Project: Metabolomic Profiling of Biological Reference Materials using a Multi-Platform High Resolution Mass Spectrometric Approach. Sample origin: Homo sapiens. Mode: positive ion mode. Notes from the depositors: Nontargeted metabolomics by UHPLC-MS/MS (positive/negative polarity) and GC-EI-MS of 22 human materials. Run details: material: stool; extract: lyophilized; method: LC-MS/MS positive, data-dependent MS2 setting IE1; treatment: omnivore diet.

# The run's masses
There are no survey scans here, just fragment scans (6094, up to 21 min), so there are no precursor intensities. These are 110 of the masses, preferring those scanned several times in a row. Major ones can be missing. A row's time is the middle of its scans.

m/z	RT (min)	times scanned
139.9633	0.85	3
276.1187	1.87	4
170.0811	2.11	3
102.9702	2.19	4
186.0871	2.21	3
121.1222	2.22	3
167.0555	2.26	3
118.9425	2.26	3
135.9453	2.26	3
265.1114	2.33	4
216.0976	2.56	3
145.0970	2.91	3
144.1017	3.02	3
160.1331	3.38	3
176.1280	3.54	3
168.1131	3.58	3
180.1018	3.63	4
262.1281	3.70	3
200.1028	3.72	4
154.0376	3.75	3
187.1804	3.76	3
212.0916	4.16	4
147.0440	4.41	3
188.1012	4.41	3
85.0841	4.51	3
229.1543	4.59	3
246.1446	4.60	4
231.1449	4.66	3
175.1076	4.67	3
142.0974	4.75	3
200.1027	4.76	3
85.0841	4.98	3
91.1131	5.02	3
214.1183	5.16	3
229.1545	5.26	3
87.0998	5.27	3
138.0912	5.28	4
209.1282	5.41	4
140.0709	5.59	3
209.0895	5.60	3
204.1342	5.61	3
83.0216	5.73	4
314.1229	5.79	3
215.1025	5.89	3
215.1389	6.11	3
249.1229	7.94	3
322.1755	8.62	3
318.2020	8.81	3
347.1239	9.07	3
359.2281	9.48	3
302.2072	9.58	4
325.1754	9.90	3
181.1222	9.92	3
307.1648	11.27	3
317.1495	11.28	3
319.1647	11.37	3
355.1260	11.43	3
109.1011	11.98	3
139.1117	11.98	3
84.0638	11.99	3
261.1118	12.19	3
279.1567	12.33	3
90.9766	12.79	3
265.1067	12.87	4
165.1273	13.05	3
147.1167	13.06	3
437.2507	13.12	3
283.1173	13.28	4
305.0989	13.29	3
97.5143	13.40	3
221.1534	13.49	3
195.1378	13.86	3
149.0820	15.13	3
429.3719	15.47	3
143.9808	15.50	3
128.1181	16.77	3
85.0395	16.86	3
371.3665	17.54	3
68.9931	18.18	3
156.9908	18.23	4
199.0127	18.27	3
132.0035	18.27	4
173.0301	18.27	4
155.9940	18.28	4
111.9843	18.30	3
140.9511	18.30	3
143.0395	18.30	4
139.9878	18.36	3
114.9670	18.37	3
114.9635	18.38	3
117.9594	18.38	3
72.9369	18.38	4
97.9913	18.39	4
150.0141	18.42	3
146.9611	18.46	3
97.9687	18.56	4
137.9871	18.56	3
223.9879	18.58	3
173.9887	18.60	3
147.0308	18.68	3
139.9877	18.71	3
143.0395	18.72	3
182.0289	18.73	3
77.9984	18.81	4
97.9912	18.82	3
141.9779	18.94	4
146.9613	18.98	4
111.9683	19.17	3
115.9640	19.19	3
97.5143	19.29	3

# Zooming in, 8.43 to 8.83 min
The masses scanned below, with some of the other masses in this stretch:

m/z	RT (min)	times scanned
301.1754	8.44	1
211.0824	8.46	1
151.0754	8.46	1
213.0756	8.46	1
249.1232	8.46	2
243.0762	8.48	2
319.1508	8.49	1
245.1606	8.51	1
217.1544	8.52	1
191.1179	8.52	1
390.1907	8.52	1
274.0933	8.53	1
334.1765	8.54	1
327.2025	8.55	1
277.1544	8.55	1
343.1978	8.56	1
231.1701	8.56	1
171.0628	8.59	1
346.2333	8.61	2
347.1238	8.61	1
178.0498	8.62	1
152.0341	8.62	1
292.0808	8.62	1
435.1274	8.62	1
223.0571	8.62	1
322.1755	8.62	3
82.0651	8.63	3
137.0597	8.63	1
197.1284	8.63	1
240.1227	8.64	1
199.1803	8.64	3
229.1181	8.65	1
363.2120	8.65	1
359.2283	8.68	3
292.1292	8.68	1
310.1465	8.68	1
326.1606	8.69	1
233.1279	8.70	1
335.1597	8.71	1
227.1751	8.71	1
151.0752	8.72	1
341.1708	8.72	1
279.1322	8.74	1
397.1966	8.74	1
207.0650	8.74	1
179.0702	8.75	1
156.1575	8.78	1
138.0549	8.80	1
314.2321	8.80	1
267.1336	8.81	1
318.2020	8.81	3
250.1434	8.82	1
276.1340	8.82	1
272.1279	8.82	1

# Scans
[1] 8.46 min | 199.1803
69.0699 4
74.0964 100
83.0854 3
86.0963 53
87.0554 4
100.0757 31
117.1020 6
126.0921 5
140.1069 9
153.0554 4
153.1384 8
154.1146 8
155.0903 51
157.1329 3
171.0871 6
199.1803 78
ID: Likely formula C11H22N2O ([M+H]+, ion C11H23N2O+). Confidence 0.86. Class: Organic carbonic acids and derivatives. This scan alone may not settle the call.
Chance of each structure for C11H22N2O [M+H]+: 3-cyclohexyl-1,1-diethylurea, CCN(CC)C(=O)NC1CCCCC1: 21%; none of these: 79%
Peaks: 199.1803 C11H23N2O+ precursor; 153.1384 C9H17N2+ loss of C2H6O; 140.1069 C8H14NO+ loss of C3H9N; 126.0921 C7H12NO+ loss of C4H11N; 117.1020 C5H13N2O+ loss of C6H10; 100.0757 C5H10NO+ loss of C6H13N; 87.0554 C3H7N2O+; 86.0963 C5H12N+; 74.0964 C4H12N+

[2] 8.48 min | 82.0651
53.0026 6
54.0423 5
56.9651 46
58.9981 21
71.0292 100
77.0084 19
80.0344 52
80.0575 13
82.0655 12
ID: The ion is C5H8N+. Another ion of the same compound would help confirm this. Much of the strong signal is not assigned to this ion.

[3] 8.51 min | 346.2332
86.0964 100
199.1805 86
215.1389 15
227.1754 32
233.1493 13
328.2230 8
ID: Likely formula C16H31N3O5 ([M+H]+, ion C16H32N3O5+). Confidence 1.00. Class: Polypeptides.
Peaks: 328.2230 C16H30N3O4+ loss of H2O; 233.1493 C10H21N2O4+; 227.1754 C12H23N2O2+; 215.1389 C10H19N2O3+; 199.1805 C11H23N2O+; 86.0964 C5H12N+

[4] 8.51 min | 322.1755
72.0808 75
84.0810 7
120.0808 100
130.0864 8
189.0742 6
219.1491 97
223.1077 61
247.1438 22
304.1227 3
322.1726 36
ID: [M+H]+ of C16H23N3O4; probably Val-Phe-Gly, CC(C)C(N)C(=O)NC(Cc1ccccc1)C(=O)NCC(=O)O or a near isomer. Confidence 0.76. Class: Polypeptides.
Peaks: 322.1726 C16H24N3O4+ precursor; 247.1438 C14H19N2O2+ loss of C2H5NO2; 223.1077 C11H15N2O3+ loss of C5H9NO; 219.1491 C13H19N2O+; 130.0864 C6H12NO2+; 120.0808 C8H10N+; 84.0810 C5H10N+; 72.0808 C4H10N+

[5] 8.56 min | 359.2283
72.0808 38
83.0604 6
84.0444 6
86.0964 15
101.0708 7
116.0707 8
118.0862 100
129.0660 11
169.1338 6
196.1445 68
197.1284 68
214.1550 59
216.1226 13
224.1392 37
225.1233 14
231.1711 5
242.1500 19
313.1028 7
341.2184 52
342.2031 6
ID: Likely formula C16H30N4O5 ([M+H]+, ion C16H31N4O5+). Confidence 0.99.
Peaks: 342.2031 C16H28N3O5+ loss of NH3; 341.2184 C16H29N4O4+ loss of H2O; 242.1500 C11H20N3O3+; 231.1711 C11H23N2O3+; 225.1233 C11H17N2O3+; 224.1392 C11H18N3O2+; 216.1226 C10H18NO4+; 214.1550 C10H20N3O2+; 197.1284 C10H17N2O2+; 196.1445 C10H18N3O+; 169.1338 C9H17N2O+; 129.0660 C5H9N2O2+; 118.0862 C5H12NO2+; 116.0707 C5H10NO2+; 101.0708 C4H9N2O+; 86.0964 C5H12N+; 84.0444 C4H6NO+; 83.0604 C4H7N2+; 72.0808 C4H10N+

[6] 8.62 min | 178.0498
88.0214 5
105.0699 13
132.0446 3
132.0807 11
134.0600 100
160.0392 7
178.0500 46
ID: Likely formula C9H7NO3 ([M+H]+, ion C9H8NO3+). Confidence 0.90. Class: Indoles and derivatives.
Peaks: 178.0500 C9H8NO3+ precursor; 160.0392 C9H6NO2+ loss of H2O; 134.0600 C8H8NO+ loss of CO2

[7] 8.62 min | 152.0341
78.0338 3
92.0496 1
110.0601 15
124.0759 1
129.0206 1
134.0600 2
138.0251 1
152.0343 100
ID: Losses from the precursor: C2H2O3 to 78.0338. Small ions: 78.0338 C5H4N+.

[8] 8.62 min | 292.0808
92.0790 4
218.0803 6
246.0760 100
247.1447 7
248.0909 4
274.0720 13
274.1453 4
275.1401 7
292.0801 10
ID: Likely formula C14H13NO6 ([M+H]+, ion C14H14NO6+). Confidence 0.92.
Peaks: 292.0801 C14H14NO6+ precursor; 246.0760 C13H12NO4+ loss of CH2O2; 218.0803 C12H12NO3+ loss of C2H2O3

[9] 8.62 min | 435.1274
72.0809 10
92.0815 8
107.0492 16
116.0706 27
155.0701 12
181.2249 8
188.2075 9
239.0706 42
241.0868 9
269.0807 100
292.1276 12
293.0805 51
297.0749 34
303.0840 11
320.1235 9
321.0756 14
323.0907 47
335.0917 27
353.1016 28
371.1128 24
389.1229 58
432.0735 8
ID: Tentative composition C21H23O10+. Confidence 0.80.
Peaks: 389.1229 C20H21O8+ loss of CH2O2; 371.1128 C20H19O7+ loss of CH2O2 + H2O; 353.1016 C20H17O6+; 335.0917 C20H15O5+; 323.0907 C19H15O5+; 321.0756 C19H13O5+; 297.0749 C17H13O5+; 293.0805 C18H13O4+; 269.0807 C16H13O4+; 241.0868 C15H13O3+; 239.0706 C15H11O3+; 155.0701 C8H11O3+; 107.0492 C7H7O+

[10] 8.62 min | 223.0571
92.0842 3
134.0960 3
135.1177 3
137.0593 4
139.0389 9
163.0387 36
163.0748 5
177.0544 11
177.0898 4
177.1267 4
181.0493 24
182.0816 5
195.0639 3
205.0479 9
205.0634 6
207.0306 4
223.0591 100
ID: Tentative composition C9H12NaO5+. Another ion of the same compound would help confirm this. Confidence 0.78.
Peaks: 223.0591 C9H12NaO5+ precursor; 205.0479 C9H10NaO4+ loss of H2O; 181.0493 C9H9O4+; 163.0387 C9H7O3+; 139.0389 C7H7O3+ loss of C2H5NaO2; 137.0593 C8H9O2+ loss of CH3NaO3

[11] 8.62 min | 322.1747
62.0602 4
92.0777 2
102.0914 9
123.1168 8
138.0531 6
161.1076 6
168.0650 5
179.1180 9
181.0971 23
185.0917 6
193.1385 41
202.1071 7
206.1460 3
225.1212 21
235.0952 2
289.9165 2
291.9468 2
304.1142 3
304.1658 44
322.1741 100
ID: Small ions: 161.1076 C10H13N2+, 123.1168 C9H15+, 102.0914 C5H12NO+, 62.0602 C2H8NO+.

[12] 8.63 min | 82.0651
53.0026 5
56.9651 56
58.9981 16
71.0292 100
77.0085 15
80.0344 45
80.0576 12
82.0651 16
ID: The ion is C5H8N+. Another ion of the same compound would help confirm this. Much of the strong signal is not assigned to this ion.

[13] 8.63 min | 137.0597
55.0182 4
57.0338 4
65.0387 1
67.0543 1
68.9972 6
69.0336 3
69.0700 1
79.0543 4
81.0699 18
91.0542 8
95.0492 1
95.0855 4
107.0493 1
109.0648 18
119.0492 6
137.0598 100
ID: The ion is C8H9O2+. Confidence 1.00.
Peaks: 137.0598 C8H9O2+ precursor; 119.0492 C8H7O+ loss of H2O; 109.0648 C7H9O+ loss of CO; 95.0492 C6H7O+ loss of C2H2O; 91.0542 C7H7+ loss of CH2O2; 81.0699 C6H9+ loss of C2O2; 79.0543 C6H7+ loss of C2H2O2; 69.0336 C4H5O+ loss of C4H4O; 68.9972 C3HO2+ loss of C5H8; 67.0543 C5H7+ loss of C3H2O2; 65.0387 C5H5+ loss of C3H4O2; 57.0338 C3H5O+ loss of C5H4O; 55.0182 C3H3O+ loss of C5H6O

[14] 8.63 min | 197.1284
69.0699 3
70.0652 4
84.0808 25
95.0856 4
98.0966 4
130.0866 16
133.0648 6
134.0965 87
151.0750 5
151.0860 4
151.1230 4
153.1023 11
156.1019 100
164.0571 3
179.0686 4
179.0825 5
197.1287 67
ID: The ion is C10H17N2O2+. Confidence 0.98.
Peaks: 197.1287 C10H17N2O2+ precursor; 156.1019 C8H14NO2+ loss of C2H3N; 153.1023 C8H13N2O+ loss of C2H4O; 151.1230 C9H15N2+ loss of CH2O2; 151.0750 C9H11O2+ loss of CH6N2; 134.0965 C9H12N+ loss of CH5NO2; 133.0648 C9H9O+; 130.0866 C6H12NO2+ loss of C4H5N; 98.0966 C6H12N+ loss of C4H5NO2; 95.0856 C7H11+; 84.0808 C5H10N+

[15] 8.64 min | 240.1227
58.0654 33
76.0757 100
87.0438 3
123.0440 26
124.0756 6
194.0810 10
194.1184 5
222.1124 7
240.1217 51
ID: Likely formula C12H17NO4 ([M+H]+, ion C12H18NO4+). Confidence 0.95. Class: Phenols.
Chance of each structure for C12H17NO4 [M+H]+: O=C(CCc1ccc(O)c(O)c1)NCCCO (in silico): 11%; 3-(4-hydroxyphenyl)-2-(2-hydroxypropylamino)propanoic acid, CC(O)CNC(Cc1ccc(O)cc1)C(=O)O: 7%; 3-(4-hydroxyphenyl)-2-(3-hydroxypropylamino)propanoic acid, O=C(O)C(Cc1ccc(O)cc1)NCCCO: 4%; none of these: 78%
Peaks: 240.1217 C12H18NO4+ precursor; 222.1124 C12H16NO3+ loss of H2O; 194.1184 C11H16NO2+ loss of CH2O2; 194.0810 C10H12NO3+ loss of C2H6O; 124.0756 C7H10NO+; 123.0440 C7H7O2+; 76.0757 C3H10NO+; 58.0654 C3H8N+

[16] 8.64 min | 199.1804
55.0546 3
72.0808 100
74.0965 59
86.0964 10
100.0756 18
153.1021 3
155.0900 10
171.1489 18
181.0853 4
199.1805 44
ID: Likely formula C11H22N2O ([M+H]+, ion C11H23N2O+). Confidence 0.88.
Chance of each structure for C11H22N2O [M+H]+: 3-cyclohexyl-1,1-diethylurea, CCN(CC)C(=O)NC1CCCCC1: 22%; none of these: 78%
Peaks: 199.1805 C11H23N2O+ precursor; 171.1489 C9H19N2O+ loss of C2H4; 100.0756 C5H10NO+ loss of C6H13N; 86.0964 C5H12N+; 74.0965 C4H12N+; 72.0808 C4H10N+

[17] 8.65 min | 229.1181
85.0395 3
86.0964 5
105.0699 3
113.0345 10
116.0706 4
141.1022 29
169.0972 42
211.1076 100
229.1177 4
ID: Likely formula C10H16N2O4 ([M+H]+, ion C10H17N2O4+). Confidence 0.99. Class: Carboxylic acids and derivatives.
Chance of each structure for C10H16N2O4 [M+H]+: CC(C)CC1NC(=O)C(CC(=O)O)NC1=O: 21%; 2-(5-butan-2-yl-3,6-dioxopiperazin-2-yl)acetic acid, CCC(C)C1NC(=O)C(CC(=O)O)NC1=O (in silico): 4%; none of these: 75%
Peaks: 229.1177 C10H17N2O4+ precursor; 211.1076 C10H15N2O3+ loss of H2O; 169.0972 C8H13N2O2+ loss of C2H4O2; 141.1022 C7H13N2O+ loss of C3H4O3; 116.0706 C5H10NO2+; 113.0345 C4H5N2O2+; 86.0964 C5H12N+

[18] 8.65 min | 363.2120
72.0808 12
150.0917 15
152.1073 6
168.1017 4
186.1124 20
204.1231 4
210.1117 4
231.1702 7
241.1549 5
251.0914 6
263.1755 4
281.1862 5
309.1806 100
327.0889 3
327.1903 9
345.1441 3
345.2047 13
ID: Likely formula C16H30N2O7 ([M+H]+, ion C16H31N2O7+). Confidence 0.73.
Peaks: 327.1903 C16H27N2O5+ loss of 2 H2O; 309.1806 C16H25N2O4+ loss of 3 H2O; 281.1862 C15H25N2O3+; 263.1755 C15H23N2O2+; 241.1549 C12H21N2O3+; 231.1702 C11H23N2O3+; 186.1124 C9H16NO3+; 168.1017 C9H14NO2+; 152.1073 C9H14NO+; 150.0917 C9H12NO+; 72.0808 C4H10N+

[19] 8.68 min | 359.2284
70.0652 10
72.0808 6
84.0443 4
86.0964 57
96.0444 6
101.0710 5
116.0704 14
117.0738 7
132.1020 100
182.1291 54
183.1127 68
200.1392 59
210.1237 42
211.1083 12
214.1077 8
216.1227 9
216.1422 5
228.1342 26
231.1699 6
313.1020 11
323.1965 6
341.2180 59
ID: Likely formula C16H30N4O5 ([M+H]+, ion C16H31N4O5+). Confidence 0.96.
Peaks: 341.2180 C16H29N4O4+ loss of H2O; 231.1699 C11H23N2O3+; 228.1342 C10H18N3O3+; 216.1227 C10H18NO4+; 214.1077 C10H16NO4+; 211.1083 C10H15N2O3+; 210.1237 C10H16N3O2+; 200.1392 C9H18N3O2+; 183.1127 C9H15N2O2+; 182.1291 C9H16N3O+; 132.1020 C6H14NO2+; 116.0704 C5H10NO2+; 101.0710 C4H9N2O+; 96.0444 C5H6NO+; 86.0964 C5H12N+; 84.0443 C4H6NO+; 72.0808 C4H10N+; 70.0652 C4H8N+

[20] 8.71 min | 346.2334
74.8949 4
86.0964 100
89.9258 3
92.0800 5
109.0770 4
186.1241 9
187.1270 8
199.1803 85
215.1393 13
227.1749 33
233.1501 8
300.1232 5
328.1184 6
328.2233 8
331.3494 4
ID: Likely formula C16H31N3O5 ([M+H]+, ion C16H32N3O5+). Confidence 0.98. Class: Polypeptides.
Peaks: 328.2233 C16H30N3O4+ loss of H2O; 233.1501 C10H21N2O4+; 227.1749 C12H23N2O2+; 215.1393 C10H19N2O3+; 199.1803 C11H23N2O+; 186.1241 C8H16N3O2+; 86.0964 C5H12N+

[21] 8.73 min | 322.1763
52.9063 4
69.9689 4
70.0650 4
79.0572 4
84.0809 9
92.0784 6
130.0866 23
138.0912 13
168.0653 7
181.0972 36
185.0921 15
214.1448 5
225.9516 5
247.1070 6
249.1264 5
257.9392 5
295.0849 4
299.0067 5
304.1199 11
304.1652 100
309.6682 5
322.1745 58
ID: Likely formula C16H23N3O4 ([M+H]+, ion C16H24N3O4+). Confidence 0.79.
Chance of each structure for C16H23N3O4 [M+H]+: Cn1c(CCCC(=O)O)nc2cc(N(CCO)CCO)ccc21: 43%; OC1C(NCc2ccncc2)C2COC(O2)C1N1CCOCC1: 9%; OC1C(NCc2ccccn2)C2COC(O2)C1N1CCOCC1: 4%; none of these: 44%
Peaks: 322.1745 C16H24N3O4+ precursor; 304.1652 C16H22N3O3+ loss of H2O; 247.1070 C13H15N2O3+ loss of C3H9NO; 185.0921 C8H13N2O3+; 181.0972 C9H13N2O2+; 168.0653 C8H10NO3+; 138.0912 C8H12NO+; 130.0866 C6H12NO2+; 84.0809 C5H10N+

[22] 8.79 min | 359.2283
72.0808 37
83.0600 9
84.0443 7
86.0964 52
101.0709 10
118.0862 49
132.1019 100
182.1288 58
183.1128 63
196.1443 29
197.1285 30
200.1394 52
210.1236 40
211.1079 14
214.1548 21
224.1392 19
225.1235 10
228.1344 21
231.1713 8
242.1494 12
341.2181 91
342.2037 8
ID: Tentatively Gln-Val-Leu, CC(C)CC(NC(=O)C(NC(=O)C(N)CCC(N)=O)C(C)C)C(=O)O or a related isomer (C16H30N4O5, [M+H]+). Confidence 0.50.
Peaks: 341.2181 C16H29N4O4+ loss of H2O; 242.1494 C11H20N3O3+; 228.1344 C10H18N3O3+; 225.1235 C11H17N2O3+; 224.1392 C11H18N3O2+; 214.1548 C10H20N3O2+; 211.1079 C10H15N2O3+; 210.1236 C10H16N3O2+; 200.1394 C9H18N3O2+; 197.1285 C10H17N2O2+; 196.1443 C10H18N3O+; 183.1128 C9H15N2O2+; 182.1288 C9H16N3O+; 132.1019 C6H14NO2+; 118.0862 C5H12NO2+; 101.0709 C4H9N2O+; 86.0964 C5H12N+; 84.0443 C4H6NO+; 83.0600 C4H7N2+; 72.0808 C4H10N+

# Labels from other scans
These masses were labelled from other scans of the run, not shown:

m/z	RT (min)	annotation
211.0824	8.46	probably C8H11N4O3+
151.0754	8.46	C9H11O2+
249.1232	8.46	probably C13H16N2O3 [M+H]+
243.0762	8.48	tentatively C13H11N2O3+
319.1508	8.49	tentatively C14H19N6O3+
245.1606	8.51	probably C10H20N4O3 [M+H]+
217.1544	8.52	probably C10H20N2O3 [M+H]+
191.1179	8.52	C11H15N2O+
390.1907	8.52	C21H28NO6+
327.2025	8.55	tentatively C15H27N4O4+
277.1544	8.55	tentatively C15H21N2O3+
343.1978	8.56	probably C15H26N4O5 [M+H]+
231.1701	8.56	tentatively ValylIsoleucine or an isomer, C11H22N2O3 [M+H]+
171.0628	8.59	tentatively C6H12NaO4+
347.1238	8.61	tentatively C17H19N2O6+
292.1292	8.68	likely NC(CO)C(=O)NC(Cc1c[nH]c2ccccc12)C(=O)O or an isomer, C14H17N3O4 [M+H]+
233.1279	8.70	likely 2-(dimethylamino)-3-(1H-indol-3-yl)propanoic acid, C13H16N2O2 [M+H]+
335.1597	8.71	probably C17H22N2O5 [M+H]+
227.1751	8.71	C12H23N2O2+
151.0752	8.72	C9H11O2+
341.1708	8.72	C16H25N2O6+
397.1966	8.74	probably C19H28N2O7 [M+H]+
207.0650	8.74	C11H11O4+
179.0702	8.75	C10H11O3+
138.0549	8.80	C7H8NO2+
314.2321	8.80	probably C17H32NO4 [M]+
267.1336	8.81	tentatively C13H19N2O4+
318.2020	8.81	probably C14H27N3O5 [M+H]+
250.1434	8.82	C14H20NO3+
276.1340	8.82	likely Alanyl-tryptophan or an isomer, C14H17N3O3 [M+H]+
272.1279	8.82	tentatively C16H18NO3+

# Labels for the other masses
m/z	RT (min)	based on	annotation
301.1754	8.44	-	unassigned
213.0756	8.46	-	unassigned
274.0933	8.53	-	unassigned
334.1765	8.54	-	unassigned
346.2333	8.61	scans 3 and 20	probably C16H31N3O5 [M+H]+
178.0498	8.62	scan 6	probably C9H7NO3 [M+H]+
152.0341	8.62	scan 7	unassigned
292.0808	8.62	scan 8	probably C14H13NO6 [M+H]+
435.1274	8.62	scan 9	tentatively C21H23O10+
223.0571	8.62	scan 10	tentatively C9H12NaO5+
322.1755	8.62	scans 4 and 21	likely Val-Phe-Gly or an isomer, C16H23N3O4 [M+H]+
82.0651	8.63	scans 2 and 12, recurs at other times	probably C5H8N+ (the spectrum may be mixed) (perhaps background, or a peak's tail)
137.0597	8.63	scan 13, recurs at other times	C8H9O2+ (perhaps background, or a peak's tail)
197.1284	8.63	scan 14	C10H17N2O2+
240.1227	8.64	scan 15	probably C12H17NO4 [M+H]+
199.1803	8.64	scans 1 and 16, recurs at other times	probably C11H22N2O [M+H]+ (perhaps background, or a peak's tail)
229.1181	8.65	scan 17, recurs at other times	probably C10H16N2O4 [M+H]+ (perhaps background, or a peak's tail)
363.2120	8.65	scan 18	probably C16H30N2O7 [M+H]+
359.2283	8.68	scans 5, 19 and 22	tentatively Gln-Val-Leu or an isomer, C16H30N4O5 [M+H]+
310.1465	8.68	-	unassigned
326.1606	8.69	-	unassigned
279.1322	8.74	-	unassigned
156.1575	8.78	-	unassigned